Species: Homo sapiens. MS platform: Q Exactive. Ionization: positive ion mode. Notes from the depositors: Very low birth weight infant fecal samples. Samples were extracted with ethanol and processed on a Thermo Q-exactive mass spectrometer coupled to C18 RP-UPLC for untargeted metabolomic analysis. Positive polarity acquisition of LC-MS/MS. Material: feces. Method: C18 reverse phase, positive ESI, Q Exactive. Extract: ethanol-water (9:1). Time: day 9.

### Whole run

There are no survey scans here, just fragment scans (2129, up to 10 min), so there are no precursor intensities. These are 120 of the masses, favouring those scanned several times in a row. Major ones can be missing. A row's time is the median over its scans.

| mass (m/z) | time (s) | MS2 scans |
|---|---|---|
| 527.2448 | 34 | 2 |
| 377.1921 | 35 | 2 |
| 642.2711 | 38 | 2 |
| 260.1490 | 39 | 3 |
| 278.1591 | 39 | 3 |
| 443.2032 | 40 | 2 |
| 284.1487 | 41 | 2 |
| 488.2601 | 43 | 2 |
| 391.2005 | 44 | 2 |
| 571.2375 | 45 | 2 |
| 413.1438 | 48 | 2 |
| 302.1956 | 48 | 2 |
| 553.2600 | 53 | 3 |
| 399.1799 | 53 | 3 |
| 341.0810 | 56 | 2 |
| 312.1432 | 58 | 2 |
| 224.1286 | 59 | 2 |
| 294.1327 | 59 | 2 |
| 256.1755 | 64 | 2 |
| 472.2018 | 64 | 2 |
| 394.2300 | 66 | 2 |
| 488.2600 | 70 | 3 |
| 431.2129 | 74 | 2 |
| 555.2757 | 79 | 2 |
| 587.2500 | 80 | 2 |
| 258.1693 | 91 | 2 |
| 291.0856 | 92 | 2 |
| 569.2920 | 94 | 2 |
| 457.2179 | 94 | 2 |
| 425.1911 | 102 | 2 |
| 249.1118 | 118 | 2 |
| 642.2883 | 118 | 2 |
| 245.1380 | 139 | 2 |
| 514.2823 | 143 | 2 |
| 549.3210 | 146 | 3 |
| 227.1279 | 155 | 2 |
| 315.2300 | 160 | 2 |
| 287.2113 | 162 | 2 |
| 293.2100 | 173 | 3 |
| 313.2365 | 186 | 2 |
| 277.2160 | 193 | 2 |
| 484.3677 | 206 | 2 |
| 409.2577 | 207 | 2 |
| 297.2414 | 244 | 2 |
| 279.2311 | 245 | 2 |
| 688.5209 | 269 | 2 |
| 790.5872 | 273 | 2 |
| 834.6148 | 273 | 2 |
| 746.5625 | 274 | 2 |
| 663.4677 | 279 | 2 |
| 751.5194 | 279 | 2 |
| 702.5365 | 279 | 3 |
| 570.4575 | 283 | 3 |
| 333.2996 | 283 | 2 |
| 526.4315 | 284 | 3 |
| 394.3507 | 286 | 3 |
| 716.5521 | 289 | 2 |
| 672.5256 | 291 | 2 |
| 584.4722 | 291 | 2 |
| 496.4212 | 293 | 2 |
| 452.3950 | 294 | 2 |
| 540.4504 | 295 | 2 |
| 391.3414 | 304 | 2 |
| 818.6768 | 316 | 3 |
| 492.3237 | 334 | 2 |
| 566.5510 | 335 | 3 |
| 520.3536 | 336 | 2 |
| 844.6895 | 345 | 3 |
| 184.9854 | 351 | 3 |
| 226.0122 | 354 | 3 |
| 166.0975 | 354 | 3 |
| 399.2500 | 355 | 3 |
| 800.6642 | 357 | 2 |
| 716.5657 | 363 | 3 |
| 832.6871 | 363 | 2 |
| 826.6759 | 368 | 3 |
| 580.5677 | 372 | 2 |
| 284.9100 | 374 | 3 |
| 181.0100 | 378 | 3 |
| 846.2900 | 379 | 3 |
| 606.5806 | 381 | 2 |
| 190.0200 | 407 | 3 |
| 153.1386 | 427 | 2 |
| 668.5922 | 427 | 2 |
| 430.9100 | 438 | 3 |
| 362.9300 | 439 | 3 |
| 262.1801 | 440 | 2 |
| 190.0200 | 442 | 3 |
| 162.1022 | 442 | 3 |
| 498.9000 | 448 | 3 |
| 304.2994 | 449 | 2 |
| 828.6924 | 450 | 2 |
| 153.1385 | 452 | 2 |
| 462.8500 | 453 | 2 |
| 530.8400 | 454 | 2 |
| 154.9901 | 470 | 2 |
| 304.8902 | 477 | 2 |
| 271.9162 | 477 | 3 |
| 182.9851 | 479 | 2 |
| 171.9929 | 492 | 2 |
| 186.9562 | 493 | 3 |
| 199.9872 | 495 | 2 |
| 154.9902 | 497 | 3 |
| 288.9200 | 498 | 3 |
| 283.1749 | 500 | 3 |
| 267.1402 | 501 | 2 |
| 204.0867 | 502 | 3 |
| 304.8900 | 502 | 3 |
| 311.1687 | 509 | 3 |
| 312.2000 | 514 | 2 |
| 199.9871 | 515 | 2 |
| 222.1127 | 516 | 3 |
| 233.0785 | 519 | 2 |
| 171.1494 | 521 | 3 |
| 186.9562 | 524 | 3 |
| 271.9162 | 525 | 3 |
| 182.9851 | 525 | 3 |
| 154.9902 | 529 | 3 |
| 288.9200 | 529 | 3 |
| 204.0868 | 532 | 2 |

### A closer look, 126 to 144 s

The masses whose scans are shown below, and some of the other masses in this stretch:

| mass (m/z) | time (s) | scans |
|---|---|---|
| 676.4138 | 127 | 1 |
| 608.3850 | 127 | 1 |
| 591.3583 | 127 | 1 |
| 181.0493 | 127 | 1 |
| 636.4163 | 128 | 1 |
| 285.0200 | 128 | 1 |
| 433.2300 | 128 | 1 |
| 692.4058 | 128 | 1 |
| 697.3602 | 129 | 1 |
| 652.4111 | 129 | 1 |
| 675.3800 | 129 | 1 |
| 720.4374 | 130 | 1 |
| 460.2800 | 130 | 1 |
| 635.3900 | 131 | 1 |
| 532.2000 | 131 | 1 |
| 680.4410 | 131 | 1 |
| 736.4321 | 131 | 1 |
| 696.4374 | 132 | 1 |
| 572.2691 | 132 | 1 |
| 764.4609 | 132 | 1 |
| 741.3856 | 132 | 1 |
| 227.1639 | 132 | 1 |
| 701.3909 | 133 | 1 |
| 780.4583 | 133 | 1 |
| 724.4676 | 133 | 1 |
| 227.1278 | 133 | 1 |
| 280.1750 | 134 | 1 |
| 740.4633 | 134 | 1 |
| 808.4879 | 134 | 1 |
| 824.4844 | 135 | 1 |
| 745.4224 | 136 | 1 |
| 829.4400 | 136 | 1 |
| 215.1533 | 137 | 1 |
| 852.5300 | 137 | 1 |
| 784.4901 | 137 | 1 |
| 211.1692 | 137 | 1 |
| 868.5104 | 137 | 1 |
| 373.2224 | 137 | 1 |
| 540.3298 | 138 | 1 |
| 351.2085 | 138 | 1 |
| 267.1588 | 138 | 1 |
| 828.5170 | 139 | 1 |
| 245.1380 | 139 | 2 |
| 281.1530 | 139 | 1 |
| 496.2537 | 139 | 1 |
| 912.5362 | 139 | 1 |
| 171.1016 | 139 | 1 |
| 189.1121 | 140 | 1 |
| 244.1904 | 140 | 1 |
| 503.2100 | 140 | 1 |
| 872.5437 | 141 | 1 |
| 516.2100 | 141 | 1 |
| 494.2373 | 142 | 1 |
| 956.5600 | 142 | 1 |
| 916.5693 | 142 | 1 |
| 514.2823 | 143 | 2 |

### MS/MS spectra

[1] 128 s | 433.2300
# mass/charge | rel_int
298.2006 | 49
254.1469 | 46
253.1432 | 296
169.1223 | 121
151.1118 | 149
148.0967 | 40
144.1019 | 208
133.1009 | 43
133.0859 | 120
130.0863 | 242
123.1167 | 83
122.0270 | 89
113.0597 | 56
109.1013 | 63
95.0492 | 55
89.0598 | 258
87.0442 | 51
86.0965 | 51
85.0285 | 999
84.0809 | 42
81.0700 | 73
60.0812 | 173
By mass alone: 123.1167 C9H15+, 109.1013 C8H13+, 89.0598 C4H9O2+, 87.0442 C4H7O2+, 86.0965 C5H12N+, 85.0285 C4H5O2+, 81.0700 C6H9+, 60.0812 C3H10N+.

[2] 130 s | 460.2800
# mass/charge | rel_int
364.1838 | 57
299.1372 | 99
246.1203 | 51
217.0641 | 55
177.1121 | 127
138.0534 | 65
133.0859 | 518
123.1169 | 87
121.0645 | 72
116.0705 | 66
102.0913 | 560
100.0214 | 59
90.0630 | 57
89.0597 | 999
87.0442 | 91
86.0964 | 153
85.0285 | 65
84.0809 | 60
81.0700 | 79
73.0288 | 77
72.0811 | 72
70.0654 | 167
By mass alone: 123.1169 C9H15+, 116.0705 C5H10NO2+, 89.0597 C4H9O2+, 87.0442 C4H7O2+, 86.0964 C5H12N+, 85.0285 C4H5O2+, 84.0809 C5H10N+, 81.0700 C6H9+, 73.0288 C3H5O2+, 72.0811 C4H10N+, 70.0654 C4H8N+. Ranked ion formulas (unconfirmed): C25H38N3O5+ 0.19; C21H44NNaO6P+ 0.16.

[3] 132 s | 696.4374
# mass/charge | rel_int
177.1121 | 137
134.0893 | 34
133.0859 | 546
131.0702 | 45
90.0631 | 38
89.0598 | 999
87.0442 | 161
Likely HO-PEG15-OH, OCCOCCOCCOCCOCCOCCOCCOCCOCCOCCOCCOCCOCCOCCOCCO (C30H62O16, [M+NH4]+). Class: Organooxygen compounds.
Fragment ions: 87.0442 C4H7O2+ | 89.0598 C4H9O2+ from *CCOCCO | 131.0702 C6H11O3+ | 133.0859 C6H13O3+ from *CCOCCOCCO | 177.1121 C8H17O4+ from *CCOCCOCCOCCO
Candidates for C30H62O16 [M+NH4]+, with the chance of each: HO-PEG15-OH, OCCOCCOCCOCCOCCOCCOCCOCCOCCOCCOCCOCCOCCOCCOCCO, p=0.89 | other, p=0.11

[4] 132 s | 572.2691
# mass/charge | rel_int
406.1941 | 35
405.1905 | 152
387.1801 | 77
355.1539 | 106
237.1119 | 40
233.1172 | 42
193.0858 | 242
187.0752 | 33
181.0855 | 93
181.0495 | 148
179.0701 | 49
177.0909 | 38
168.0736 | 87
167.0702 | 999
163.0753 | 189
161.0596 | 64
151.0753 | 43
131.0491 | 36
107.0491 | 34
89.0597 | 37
[M+NH4]+ of C27H38O12; a weak lead is Ssioriside, COc1cc(CC(CO)C(COC2OCC(O)C(O)C2O)Cc2cc(OC)c(O)c(OC)c2)cc(OC)c1O or something close to it.
Fragment ions: 151.0753 C9H11O2+ | 161.0596 C10H9O2+ | 163.0753 C10H11O2+ | 167.0702 C9H11O3+ | 179.0701 C10H11O3+ | 181.0495 C9H9O4+ | 181.0855 C10H13O3+ | 193.0858 C11H13O3+ | 233.1172 C14H17O3+ | 405.1905 C22H29O7+ (C5H13NO5 lost)

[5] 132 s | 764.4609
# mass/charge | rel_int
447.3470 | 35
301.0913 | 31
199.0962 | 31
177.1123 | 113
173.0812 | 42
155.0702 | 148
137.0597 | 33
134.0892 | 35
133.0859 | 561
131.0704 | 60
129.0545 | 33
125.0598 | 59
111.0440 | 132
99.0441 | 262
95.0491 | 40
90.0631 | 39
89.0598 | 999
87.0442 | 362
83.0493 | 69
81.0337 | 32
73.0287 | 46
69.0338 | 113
By mass alone: 89.0598 C4H9O2+, 87.0442 C4H7O2+, 69.0338 C4H5O+.

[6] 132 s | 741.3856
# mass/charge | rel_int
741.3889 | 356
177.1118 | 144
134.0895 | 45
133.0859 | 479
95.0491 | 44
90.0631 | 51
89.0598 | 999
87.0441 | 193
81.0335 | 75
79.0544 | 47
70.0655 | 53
C32H62NaO17+; most likely C32H62O17 as [M+Na]+. No structure assigned. Another ion of the same compound would help confirm this.
Fragment ions: 79.0544 C6H7+ | 81.0335 C5H5O+ | 87.0441 C4H7O2+ | 89.0598 C4H9O2+ | 95.0491 C6H7O+ | 133.0859 C6H13O3+ | 177.1118 C8H17O4+ | 741.3889 C32H62NaO17+ precursor

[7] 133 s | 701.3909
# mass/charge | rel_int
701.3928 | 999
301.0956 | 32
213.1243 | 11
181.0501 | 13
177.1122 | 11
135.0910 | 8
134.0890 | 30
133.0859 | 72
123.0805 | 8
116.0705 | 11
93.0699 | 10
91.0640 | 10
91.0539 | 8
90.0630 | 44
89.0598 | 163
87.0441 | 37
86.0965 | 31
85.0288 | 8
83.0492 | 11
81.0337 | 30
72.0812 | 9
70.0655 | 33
Comes out with scan 3, and the two masses fit one molecule, C30H62O16, as [M+NH4]+ there and [M+Na]+ here. Going by this scan only: By mass alone: 116.0705 C5H10NO2+, 93.0699 C7H9+, 89.0598 C4H9O2+, 87.0441 C4H7O2+, 86.0965 C5H12N+, 81.0337 C5H5O+, 72.0812 C4H10N+, 70.0655 C4H8N+.

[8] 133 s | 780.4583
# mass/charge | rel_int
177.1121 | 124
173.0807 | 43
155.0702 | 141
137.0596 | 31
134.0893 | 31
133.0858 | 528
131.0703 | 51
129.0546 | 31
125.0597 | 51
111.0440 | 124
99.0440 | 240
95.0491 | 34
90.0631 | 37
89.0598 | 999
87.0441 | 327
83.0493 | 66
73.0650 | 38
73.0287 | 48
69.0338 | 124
By mass alone: 89.0598 C4H9O2+, 87.0441 C4H7O2+, 69.0338 C4H5O+.

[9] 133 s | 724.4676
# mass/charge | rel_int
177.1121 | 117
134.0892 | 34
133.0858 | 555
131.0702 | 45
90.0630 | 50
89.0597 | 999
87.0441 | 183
Ion formula probably C32H70NO16+.
Fragment ions: 87.0441 C4H7O2+ | 89.0597 C4H9O2+ | 131.0702 C6H11O3+ | 133.0858 C6H13O3+ | 177.1121 C8H17O4+
Candidates for C32H66O16 [M+NH4]+, with the chance of each: OCCOCCOCCOCCOCCOCCOCCOCCCCOCCOCCOCCOCCOCCOCCOCCO (in silico), p=0.11 | CCOCCOCCOCCOCCOCCOCCOCCOCCOCCOCCOCCOCCOCCOCCOCCO, p=0.04 | other, p=0.85

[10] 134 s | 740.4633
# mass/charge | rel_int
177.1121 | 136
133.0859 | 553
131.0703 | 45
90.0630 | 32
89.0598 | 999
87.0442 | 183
Likely HO-PEG16-OH, OCCOCCOCCOCCOCCOCCOCCOCCOCCOCCOCCOCCOCCOCCOCCOCCO (C32H66O17, [M+NH4]+).
Fragment ions: 87.0442 C4H7O2+ | 89.0598 C4H9O2+ from *CCOCCO | 131.0703 C6H11O3+ | 133.0859 C6H13O3+ from *CCOCCOCCO | 177.1121 C8H17O4+ from *CCOCCOCCOCCO
Candidates for C32H66O17 [M+NH4]+, with the chance of each: HO-PEG16-OH, OCCOCCOCCOCCOCCOCCOCCOCCOCCOCCOCCOCCOCCOCCOCCOCCO, p=0.84 | other, p=0.16

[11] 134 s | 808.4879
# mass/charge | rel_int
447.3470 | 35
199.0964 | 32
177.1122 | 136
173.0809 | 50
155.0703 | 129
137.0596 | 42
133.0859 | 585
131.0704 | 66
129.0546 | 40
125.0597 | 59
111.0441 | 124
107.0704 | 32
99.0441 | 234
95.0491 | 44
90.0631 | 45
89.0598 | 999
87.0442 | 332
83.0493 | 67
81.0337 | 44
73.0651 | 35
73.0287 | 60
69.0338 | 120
By mass alone: 89.0598 C4H9O2+, 87.0442 C4H7O2+, 73.0287 C3H5O2+, 69.0338 C4H5O+.

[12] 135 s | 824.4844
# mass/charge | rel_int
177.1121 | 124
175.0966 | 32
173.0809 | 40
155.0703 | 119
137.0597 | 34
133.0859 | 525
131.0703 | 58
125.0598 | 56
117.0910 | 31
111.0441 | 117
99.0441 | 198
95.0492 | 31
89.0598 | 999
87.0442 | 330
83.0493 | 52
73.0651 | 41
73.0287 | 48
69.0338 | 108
Ion formula probably C36H74NO19+.
Fragment ions: 69.0338 C4H5O+ | 73.0287 C3H5O2+ | 73.0651 C4H9O+ | 83.0493 C5H7O+ | 87.0442 C4H7O2+ | 89.0598 C4H9O2+ | 99.0441 C5H7O2+ | 111.0441 C6H7O2+ | 125.0598 C7H9O2+ | 131.0703 C6H11O3+ | 133.0859 C6H13O3+ | 155.0703 C8H11O3+ | 177.1121 C8H17O4+
Candidates for C36H70O19 [M+NH4]+, with the chance of each: OCCOCCOCCOCCOCCOCCOCCOCCOC1COC2C(OCCOCCOCCOCCOCCOCCOCCO)COC12 (in silico), p=0.09 | OCCOCCOCCOCCOCCOCCOCCOCCOCCOC1COC2C(OCCOCCOCCOCCOCCOCCO)COC12 (in silico), p=0.03 | other, p=0.88

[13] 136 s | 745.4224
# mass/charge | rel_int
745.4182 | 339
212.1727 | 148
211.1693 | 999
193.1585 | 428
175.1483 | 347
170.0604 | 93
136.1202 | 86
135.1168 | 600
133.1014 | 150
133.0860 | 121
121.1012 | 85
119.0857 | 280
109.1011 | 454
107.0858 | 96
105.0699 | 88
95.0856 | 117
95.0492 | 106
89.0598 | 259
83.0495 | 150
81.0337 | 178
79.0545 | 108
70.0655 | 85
Appears at about the same time as scan 10, and the two masses fit one molecule, C32H66O17, as [M+NH4]+ there and [M+Na]+ here. [M+Na]+ of C32H66O17; best candidate, uncertain: HO-PEG16-OH, OCCOCCOCCOCCOCCOCCOCCOCCOCCOCCOCCOCCOCCOCCOCCOCCO. This scan alone may not settle the call.
Fragment ions: 79.0545 C6H7+ | 81.0337 C5H5O+ | 83.0495 C5H7O+ | 89.0598 C4H9O2+ | 95.0492 C6H7O+ | 95.0856 C7H11+ | 105.0699 C8H9+ | 107.0858 C8H11+ | 109.1011 C8H13+ | 119.0857 C9H11+ | 121.1012 C9H13+ | 133.0860 C6H13O3+ | 133.1014 C10H13+ | 135.1168 C10H15+ | 175.1483 C13H19+ | 193.1585 C13H21O+ | 211.1693 C13H23O2+ | 745.4182 C32H66NaO17+ precursor
Candidates for C32H66O17 [M+Na]+, with the chance of each: HO-PEG16-OH, OCCOCCOCCOCCOCCOCCOCCOCCOCCOCCOCCOCCOCCOCCOCCOCCO, p=0.54 | CCOC(O)COCCOCCOCCOCCOCCOCCOCCOCCOCCOCCOCCOCCOCCOCCO, p=0.04 | other, p=0.42

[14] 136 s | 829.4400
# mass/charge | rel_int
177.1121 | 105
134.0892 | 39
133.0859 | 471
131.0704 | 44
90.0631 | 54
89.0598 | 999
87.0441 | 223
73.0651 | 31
By mass alone: 89.0598 C4H9O2+, 87.0441 C4H7O2+.

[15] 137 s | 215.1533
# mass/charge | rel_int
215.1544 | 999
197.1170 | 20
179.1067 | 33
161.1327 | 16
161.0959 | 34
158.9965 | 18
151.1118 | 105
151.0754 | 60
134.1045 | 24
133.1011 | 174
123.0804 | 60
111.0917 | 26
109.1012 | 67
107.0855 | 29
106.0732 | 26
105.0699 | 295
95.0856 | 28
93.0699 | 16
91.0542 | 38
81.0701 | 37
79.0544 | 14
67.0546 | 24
Ion formula probably C14H19N2+. This spectrum alone may not be enough to confirm it.
Fragment ions: 67.0546 C5H7+ (C9H12N2 lost) | 79.0544 C6H7+ (C8H12N2 lost) | 81.0701 C6H9+ (C8H10N2 lost) | 91.0542 C7H7+ (C7H12N2 lost) | 93.0699 C7H9+ (C7H10N2 lost) | 95.0856 C7H11+ (C7H8N2 lost) | 105.0699 C8H9+ (C6H10N2 lost) | 107.0855 C8H11+ (C6H8N2 lost) | 109.1012 C8H13+ (C6H6N2 lost) | 111.0917 C6H11N2+ (C8H8 lost) | 133.1011 C10H13+ (C4H6N2 lost) | 161.1327 C12H17+ (C2H2N2 lost) | 215.1544 C14H19N2+ precursor

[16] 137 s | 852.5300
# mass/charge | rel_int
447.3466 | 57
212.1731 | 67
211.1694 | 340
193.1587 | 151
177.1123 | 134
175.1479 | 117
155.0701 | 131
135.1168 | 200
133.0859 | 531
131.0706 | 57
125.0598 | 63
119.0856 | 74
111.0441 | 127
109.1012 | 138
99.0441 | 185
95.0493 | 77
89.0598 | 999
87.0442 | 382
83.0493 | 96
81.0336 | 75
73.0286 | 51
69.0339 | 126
By mass alone: 135.1168 C10H15+, 131.0706 C6H11O3+, 119.0856 C9H11+, 109.1012 C8H13+, 89.0598 C4H9O2+, 87.0442 C4H7O2+, 73.0286 C3H5O2+, 69.0339 C4H5O+.

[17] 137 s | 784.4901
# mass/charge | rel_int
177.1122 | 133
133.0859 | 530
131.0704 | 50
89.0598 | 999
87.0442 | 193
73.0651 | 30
Likely HO-PEG17-OH, OCCOCCOCCOCCOCCOCCOCCOCCOCCOCCOCCOCCOCCOCCOCCOCCOCCO (C34H70O18, [M+NH4]+). Class: Organooxygen compounds.
Fragment ions: 87.0442 C4H7O2+ | 89.0598 C4H9O2+ from *CCOCCO | 131.0704 C6H11O3+ | 133.0859 C6H13O3+ from *CCOCCOCCO | 177.1122 C8H17O4+ from *CCOCCOCCOCCO
Candidates for C34H70O18 [M+NH4]+, with the chance of each: HO-PEG17-OH, OCCOCCOCCOCCOCCOCCOCCOCCOCCOCCOCCOCCOCCOCCOCCOCCOCCO, p=0.87 | other, p=0.13

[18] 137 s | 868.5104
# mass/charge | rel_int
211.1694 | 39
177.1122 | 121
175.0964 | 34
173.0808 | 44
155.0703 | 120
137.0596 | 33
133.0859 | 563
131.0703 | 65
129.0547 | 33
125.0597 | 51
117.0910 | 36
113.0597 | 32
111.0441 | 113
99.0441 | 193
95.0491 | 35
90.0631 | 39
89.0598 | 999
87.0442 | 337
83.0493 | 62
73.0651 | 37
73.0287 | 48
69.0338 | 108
By mass alone: 89.0598 C4H9O2+, 87.0442 C4H7O2+, 69.0338 C4H5O+.

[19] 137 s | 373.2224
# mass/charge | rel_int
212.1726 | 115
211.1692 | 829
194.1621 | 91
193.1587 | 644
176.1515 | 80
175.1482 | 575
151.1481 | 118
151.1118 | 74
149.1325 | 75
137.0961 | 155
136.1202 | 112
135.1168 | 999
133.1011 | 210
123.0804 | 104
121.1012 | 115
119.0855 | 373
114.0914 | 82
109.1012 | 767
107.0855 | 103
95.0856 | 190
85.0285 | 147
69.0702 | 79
C19H33O7+; most likely C19H32O7 as [M+H]+. No structure assigned.
Fragment ions: 69.0702 C5H9+ | 85.0285 C4H5O2+ | 95.0856 C7H11+ | 107.0855 C8H11+ | 109.1012 C8H13+ | 119.0855 C9H11+ | 121.1012 C9H13+ | 123.0804 C8H11O+ | 133.1011 C10H13+ | 135.1168 C10H15+ | 137.0961 C9H13O+ | 149.1325 C11H17+ | 151.1118 C10H15O+ | 151.1481 C11H19+ | 175.1482 C13H19+ (C6H14O7 lost) | 193.1587 C13H21O+ (C6H12O6 lost) | 211.1692 C13H23O2+ (C6H10O5 lost)
Candidates for C19H32O7 [M+H]+, with the chance of each: CC1=CC(=O)CC(C)(C)C1CCC(C)OC1OC(CO)C(O)C(O)C1O, p=0.12 | other, p=0.88

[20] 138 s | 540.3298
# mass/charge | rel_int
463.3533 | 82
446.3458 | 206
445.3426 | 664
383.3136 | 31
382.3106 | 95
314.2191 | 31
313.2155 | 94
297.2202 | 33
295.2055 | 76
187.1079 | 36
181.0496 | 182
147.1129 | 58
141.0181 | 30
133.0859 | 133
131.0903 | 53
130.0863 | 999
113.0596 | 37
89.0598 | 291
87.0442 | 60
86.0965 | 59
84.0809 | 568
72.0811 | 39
A weak lead: LPS 19:0, C25H50NO9P, [M+H]+. This spectrum alone may not be enough to confirm it.
Fragment ions: 84.0809 C5H10N+ | 86.0965 C5H12N+ | 87.0442 C4H7O2+ | 89.0598 C4H9O2+ | 130.0863 C6H12NO2+ | 133.0859 C6H13O3+ | 181.0496 C9H9O4+ | 295.2055 C21H27O+ | 313.2155 C14H34O5P+

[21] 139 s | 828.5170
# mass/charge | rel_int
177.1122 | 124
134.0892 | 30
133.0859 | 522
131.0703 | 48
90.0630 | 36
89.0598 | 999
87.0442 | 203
Likely OCCOCCOCCOCCOCCOCCOCCOCCOCCOCCOCCOCCOCCOCCOCCOCCOCCOCCO (C36H74O19, [M+NH4]+). Class: Organooxygen compounds.
Fragment ions: 87.0442 C4H7O2+ | 89.0598 C4H9O2+ from *CCOCCO | 131.0703 C6H11O3+ | 133.0859 C6H13O3+ from *CCOCCOCCO | 177.1122 C8H17O4+ from *CCOCCOCCOCCO
Candidates for C36H74O19 [M+NH4]+, with the chance of each: OCCOCCOCCOCCOCCOCCOCCOCCOCCOCCOCCOCCOCCOCCOCCOCCOCCOCCO, p=0.70 | other, p=0.30

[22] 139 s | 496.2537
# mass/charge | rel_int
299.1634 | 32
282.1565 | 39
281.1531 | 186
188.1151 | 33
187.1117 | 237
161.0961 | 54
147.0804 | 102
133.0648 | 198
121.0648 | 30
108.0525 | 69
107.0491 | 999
[M+NH4]+ of C25H34O9; a weak lead is OCC1OC(OC(CCc2ccc(O)cc2)CC(O)CCc2ccc(O)cc2)C(O)C(O)C1O or something close to it.
Fragment ions: 107.0491 C7H7O+ | 133.0648 C9H9O+ | 147.0804 C10H11O+ | 161.0961 C11H13O+ | 187.1117 C13H15O+

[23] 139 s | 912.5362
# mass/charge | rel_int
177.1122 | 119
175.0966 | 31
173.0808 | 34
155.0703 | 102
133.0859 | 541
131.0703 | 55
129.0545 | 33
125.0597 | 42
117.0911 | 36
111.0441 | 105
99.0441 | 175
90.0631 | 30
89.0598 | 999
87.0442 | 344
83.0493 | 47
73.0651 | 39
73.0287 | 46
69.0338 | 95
By mass alone: 89.0598 C4H9O2+, 87.0442 C4H7O2+, 69.0338 C4H5O+.

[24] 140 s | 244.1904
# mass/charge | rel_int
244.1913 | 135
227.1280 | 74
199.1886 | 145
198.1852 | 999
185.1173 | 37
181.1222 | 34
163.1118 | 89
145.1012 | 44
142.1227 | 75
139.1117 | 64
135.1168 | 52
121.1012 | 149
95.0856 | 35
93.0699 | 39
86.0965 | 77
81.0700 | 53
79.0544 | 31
Composition C13H26NO3+; not identified further. This scan alone may not settle the call.
Fragment ions: 81.0700 C6H9+ (C7H17NO3 lost) | 121.1012 C9H13+ | 135.1168 C10H15+ | 139.1117 C9H15O+ (C4H11NO2 lost) | 145.1012 C11H13+ | 163.1118 C11H15O+ | 198.1852 C12H24NO+ (CH2O2 lost) | 244.1913 C13H26NO3+ precursor

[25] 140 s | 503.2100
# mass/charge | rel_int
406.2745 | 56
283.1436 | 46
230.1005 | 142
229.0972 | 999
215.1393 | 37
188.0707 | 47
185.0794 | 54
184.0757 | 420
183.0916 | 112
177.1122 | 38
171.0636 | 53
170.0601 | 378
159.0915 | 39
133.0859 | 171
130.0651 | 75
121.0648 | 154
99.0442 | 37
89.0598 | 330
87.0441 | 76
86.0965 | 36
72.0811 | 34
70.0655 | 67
By mass alone: 130.0651 C9H8N+, 89.0598 C4H9O2+, 87.0441 C4H7O2+, 70.0655 C4H8N+.

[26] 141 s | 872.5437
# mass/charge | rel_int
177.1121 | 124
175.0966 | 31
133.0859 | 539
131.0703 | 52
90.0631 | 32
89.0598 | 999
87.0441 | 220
Likely OCCOCCOCCOCCOCCOCCOCCOCCOCCOCCOCCOCCOCCOCCOCCOCCOCCOCCOCCO (C38H78O20, [M+NH4]+). Class: Organooxygen compounds.
Fragment ions: 87.0441 C4H7O2+ | 89.0598 C4H9O2+ from *CCOCCO | 131.0703 C6H11O3+ | 133.0859 C6H13O3+ from *CCOCCOCCO | 177.1121 C8H17O4+ from *CCOCCOCCOCCO
Candidates for C38H78O20 [M+NH4]+, with the chance of each: OCCOCCOCCOCCOCCOCCOCCOCCOCCOCCOCCOCCOCCOCCOCCOCCOCCOCCOCCO, p=0.73 | other, p=0.27

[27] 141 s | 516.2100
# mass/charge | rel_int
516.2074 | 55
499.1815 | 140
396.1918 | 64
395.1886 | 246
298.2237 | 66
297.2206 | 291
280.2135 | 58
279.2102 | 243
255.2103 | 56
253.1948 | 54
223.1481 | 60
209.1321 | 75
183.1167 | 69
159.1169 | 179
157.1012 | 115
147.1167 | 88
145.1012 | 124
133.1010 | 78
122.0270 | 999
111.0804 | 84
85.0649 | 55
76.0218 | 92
C24H38NO7S2+; most likely C24H37NO7S2 as [M+H]+. No structure assigned.
Fragment ions: 76.0218 C2H6NS+ | 85.0649 C5H9O+ | 111.0804 C7H11O+ | 122.0270 C3H8NO2S+ | 133.1010 C10H13+ | 145.1012 C11H13+ | 147.1167 C11H15+ | 157.1012 C12H13+ | 159.1169 C12H15+ | 183.1167 C14H15+ | 209.1321 C16H17+ | 223.1481 C17H19+ | 253.1948 C19H25+ | 255.2103 C19H27+ | 279.2102 C21H27+ | 297.2206 C21H29O+ | 395.1886 C21H31O5S+ (C3H7NO2S lost) | 499.1815 C24H35O7S2+ (NH3 lost) | 516.2074 C24H38NO7S2+ precursor
Candidates for C24H37NO7S2 [M+H]+, with the chance of each: CC(=O)C1C(SCC(N)C(=O)O)CC2C3CC=C4CC(OS(=O)(=O)O)CCC4(C)C3CCC21C (in silico), p=0.15 | other, p=0.85

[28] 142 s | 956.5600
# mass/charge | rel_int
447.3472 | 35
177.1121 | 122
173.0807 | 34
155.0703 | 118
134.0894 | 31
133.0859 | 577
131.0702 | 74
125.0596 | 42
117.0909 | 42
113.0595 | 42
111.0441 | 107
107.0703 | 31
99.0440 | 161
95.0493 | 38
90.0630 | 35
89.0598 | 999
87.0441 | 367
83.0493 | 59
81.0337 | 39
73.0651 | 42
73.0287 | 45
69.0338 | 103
Ion formula probably C42H86NO22+.
Fragment ions: 69.0338 C4H5O+ | 73.0287 C3H5O2+ | 73.0651 C4H9O+ | 83.0493 C5H7O+ | 87.0441 C4H7O2+ | 89.0598 C4H9O2+ | 99.0440 C5H7O2+ | 111.0441 C6H7O2+ | 113.0595 C6H9O2+ | 117.0909 C6H13O2+ | 125.0596 C7H9O2+ | 131.0702 C6H11O3+ | 133.0859 C6H13O3+ | 155.0703 C8H11O3+ | 177.1121 C8H17O4+
Candidates for C42H82O22 [M+NH4]+, with the chance of each: OCCOCCOCCOCCOCCOCCOCCOCCOCCOC1COC2C(OCCOCCOCCOCCOCCOCCOCCOCCOCCO)COC12 (in silico), p=0.11 | other, p=0.89

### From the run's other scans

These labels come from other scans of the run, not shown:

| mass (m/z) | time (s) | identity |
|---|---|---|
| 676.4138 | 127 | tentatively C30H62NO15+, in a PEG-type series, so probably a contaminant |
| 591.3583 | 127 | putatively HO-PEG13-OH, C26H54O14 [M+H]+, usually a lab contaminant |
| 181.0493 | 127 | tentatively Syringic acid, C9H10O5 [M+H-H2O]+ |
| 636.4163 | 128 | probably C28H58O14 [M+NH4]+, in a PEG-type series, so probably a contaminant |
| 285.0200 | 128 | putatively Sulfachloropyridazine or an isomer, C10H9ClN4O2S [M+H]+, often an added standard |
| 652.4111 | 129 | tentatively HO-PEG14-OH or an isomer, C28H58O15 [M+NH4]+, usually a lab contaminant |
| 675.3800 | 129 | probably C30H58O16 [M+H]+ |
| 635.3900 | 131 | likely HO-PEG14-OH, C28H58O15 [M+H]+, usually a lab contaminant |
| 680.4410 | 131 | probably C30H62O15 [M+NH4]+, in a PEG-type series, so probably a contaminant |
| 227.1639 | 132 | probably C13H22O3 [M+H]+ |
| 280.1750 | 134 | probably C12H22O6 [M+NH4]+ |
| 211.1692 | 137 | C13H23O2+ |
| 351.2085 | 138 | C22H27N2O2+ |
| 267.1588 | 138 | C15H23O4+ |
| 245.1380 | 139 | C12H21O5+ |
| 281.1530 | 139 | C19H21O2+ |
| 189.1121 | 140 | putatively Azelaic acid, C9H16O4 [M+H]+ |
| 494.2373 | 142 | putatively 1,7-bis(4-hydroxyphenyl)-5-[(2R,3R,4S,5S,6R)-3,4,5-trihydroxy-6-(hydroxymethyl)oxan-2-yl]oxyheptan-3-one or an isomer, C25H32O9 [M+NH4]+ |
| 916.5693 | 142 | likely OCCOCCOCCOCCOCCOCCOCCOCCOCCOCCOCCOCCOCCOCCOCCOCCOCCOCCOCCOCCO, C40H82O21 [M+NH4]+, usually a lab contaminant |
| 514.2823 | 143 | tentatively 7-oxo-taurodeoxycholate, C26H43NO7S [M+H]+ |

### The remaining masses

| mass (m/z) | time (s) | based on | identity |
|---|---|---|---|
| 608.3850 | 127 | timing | probably [M+NH4]+ of the molecule that gives 591.3583 (putatively HO-PEG13-OH), usually a lab contaminant |
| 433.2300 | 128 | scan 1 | unknown |
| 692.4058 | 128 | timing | probably [M+NH4]+ of the molecule that gives 675.3800 (C30H58O16) |
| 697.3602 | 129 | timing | probably [M+Na]+ of the molecule that gives 675.3800 (C30H58O16) |
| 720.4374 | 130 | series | likely an ethoxylated polymer, in a series with steps of C2H4O |
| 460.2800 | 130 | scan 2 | unknown |
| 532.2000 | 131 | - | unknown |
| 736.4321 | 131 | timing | probably [M+NH4]+ of the molecule that gives 741.3856 (C32H62O17), in a PEG-type series, so probably a contaminant |
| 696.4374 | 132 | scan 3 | likely HO-PEG15-OH, C30H62O16 [M+NH4]+, usually a lab contaminant |
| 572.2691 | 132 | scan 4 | tentatively Ssioriside or an isomer, C27H38O12 [M+NH4]+ |
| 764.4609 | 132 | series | likely an ethoxylated polymer, in a series with steps of C2H4O |
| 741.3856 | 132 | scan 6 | probably C32H62O17 [M+Na]+, in a PEG-type series, so probably a contaminant |
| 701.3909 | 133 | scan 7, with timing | probably [M+Na]+ of the molecule that gives 696.4374 (likely HO-PEG15-OH), usually a lab contaminant |
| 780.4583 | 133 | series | likely an ethoxylated polymer, in a series with steps of C2H4O |
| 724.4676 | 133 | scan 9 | tentatively C32H70NO16+, in a PEG-type series, so probably a contaminant |
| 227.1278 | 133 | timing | probably [M+H-2H2O]+ of the molecule that gives 280.1750 (C12H22O6) |
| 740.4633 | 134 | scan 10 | likely HO-PEG16-OH, C32H66O17 [M+NH4]+, usually a lab contaminant |
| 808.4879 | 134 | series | likely an ethoxylated polymer, in a series with steps of C2H4O |
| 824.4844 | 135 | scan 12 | tentatively C36H74NO19+, in a PEG-type series, so probably a contaminant |
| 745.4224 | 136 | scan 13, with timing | probably [M+Na]+ of the molecule that gives 740.4633 (likely HO-PEG16-OH), usually a lab contaminant |
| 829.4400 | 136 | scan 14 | unknown |
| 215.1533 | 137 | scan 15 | tentatively C14H19N2+ |
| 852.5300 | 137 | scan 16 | unknown |
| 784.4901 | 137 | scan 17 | likely HO-PEG17-OH, C34H70O18 [M+NH4]+, usually a lab contaminant |
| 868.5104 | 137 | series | likely an ethoxylated polymer, in a series with steps of C2H4O |
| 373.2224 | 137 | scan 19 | probably C19H32O7 [M+H]+ |
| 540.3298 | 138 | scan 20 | tentatively LPS 19:0, C25H50NO9P [M+H]+ |
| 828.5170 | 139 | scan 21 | likely OCCOCCOCCOCCOCCOCCOCCOCCOCCOCCOCCOCCOCCOCCOCCOCCOCCOCCO, C36H74O19 [M+NH4]+, usually a lab contaminant |
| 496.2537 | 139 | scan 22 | tentatively OCC1OC(OC(CCc2ccc(O)cc2)CC(O)CCc2ccc(O)cc2)C(O)C(O)C1O or an isomer, C25H34O9 [M+NH4]+ |
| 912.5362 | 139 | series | likely an ethoxylated polymer, in a series with steps of C2H4O |
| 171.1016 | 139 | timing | probably [M+H-H2O]+ of the molecule that gives 189.1121 (putatively Azelaic acid) |
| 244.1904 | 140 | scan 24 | probably C13H26NO3+ |
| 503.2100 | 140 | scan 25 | unknown |
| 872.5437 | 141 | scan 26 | likely OCCOCCOCCOCCOCCOCCOCCOCCOCCOCCOCCOCCOCCOCCOCCOCCOCCOCCOCCO, C38H78O20 [M+NH4]+, usually a lab contaminant |
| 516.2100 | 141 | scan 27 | probably C24H37NO7S2 [M+H]+ |
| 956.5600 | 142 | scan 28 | tentatively C42H86NO22+, in a PEG-type series, so probably a contaminant |

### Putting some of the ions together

- At 127 s, 2 masses probably come from one molecule, putatively HO-PEG13-OH (C26H54O14), usually a lab contaminant: 591.3583 [M+H]+ and 608.3850 [M+NH4]+.
- At 129 s, 3 masses probably come from one molecule, C30H58O16: 675.3800 [M+H]+, 697.3602 [M+Na]+ and 692.4058 [M+NH4]+.
- At 132 s, 2 masses probably come from one molecule, likely HO-PEG15-OH (C30H62O16), usually a lab contaminant: 696.4374 [M+NH4]+ and 701.3909 [M+Na]+.
- At 132 s, 2 masses probably come from one molecule, C32H62O17, in a PEG-type series, so probably a contaminant: 741.3856 [M+Na]+ and 736.4321 [M+NH4]+.
- At 134 s, 2 masses probably come from one molecule, C12H22O6: 280.1750 [M+NH4]+ and 227.1278 [M+H-2H2O]+.
- At 134 s, 2 masses probably come from one molecule, likely HO-PEG16-OH (C32H66O17), usually a lab contaminant: 740.4633 [M+NH4]+ and 745.4224 [M+Na]+.
- At 140 s, 2 masses probably come from one molecule, putatively Azelaic acid (C9H16O4): 189.1121 [M+H]+ and 171.1016 [M+H-H2O]+.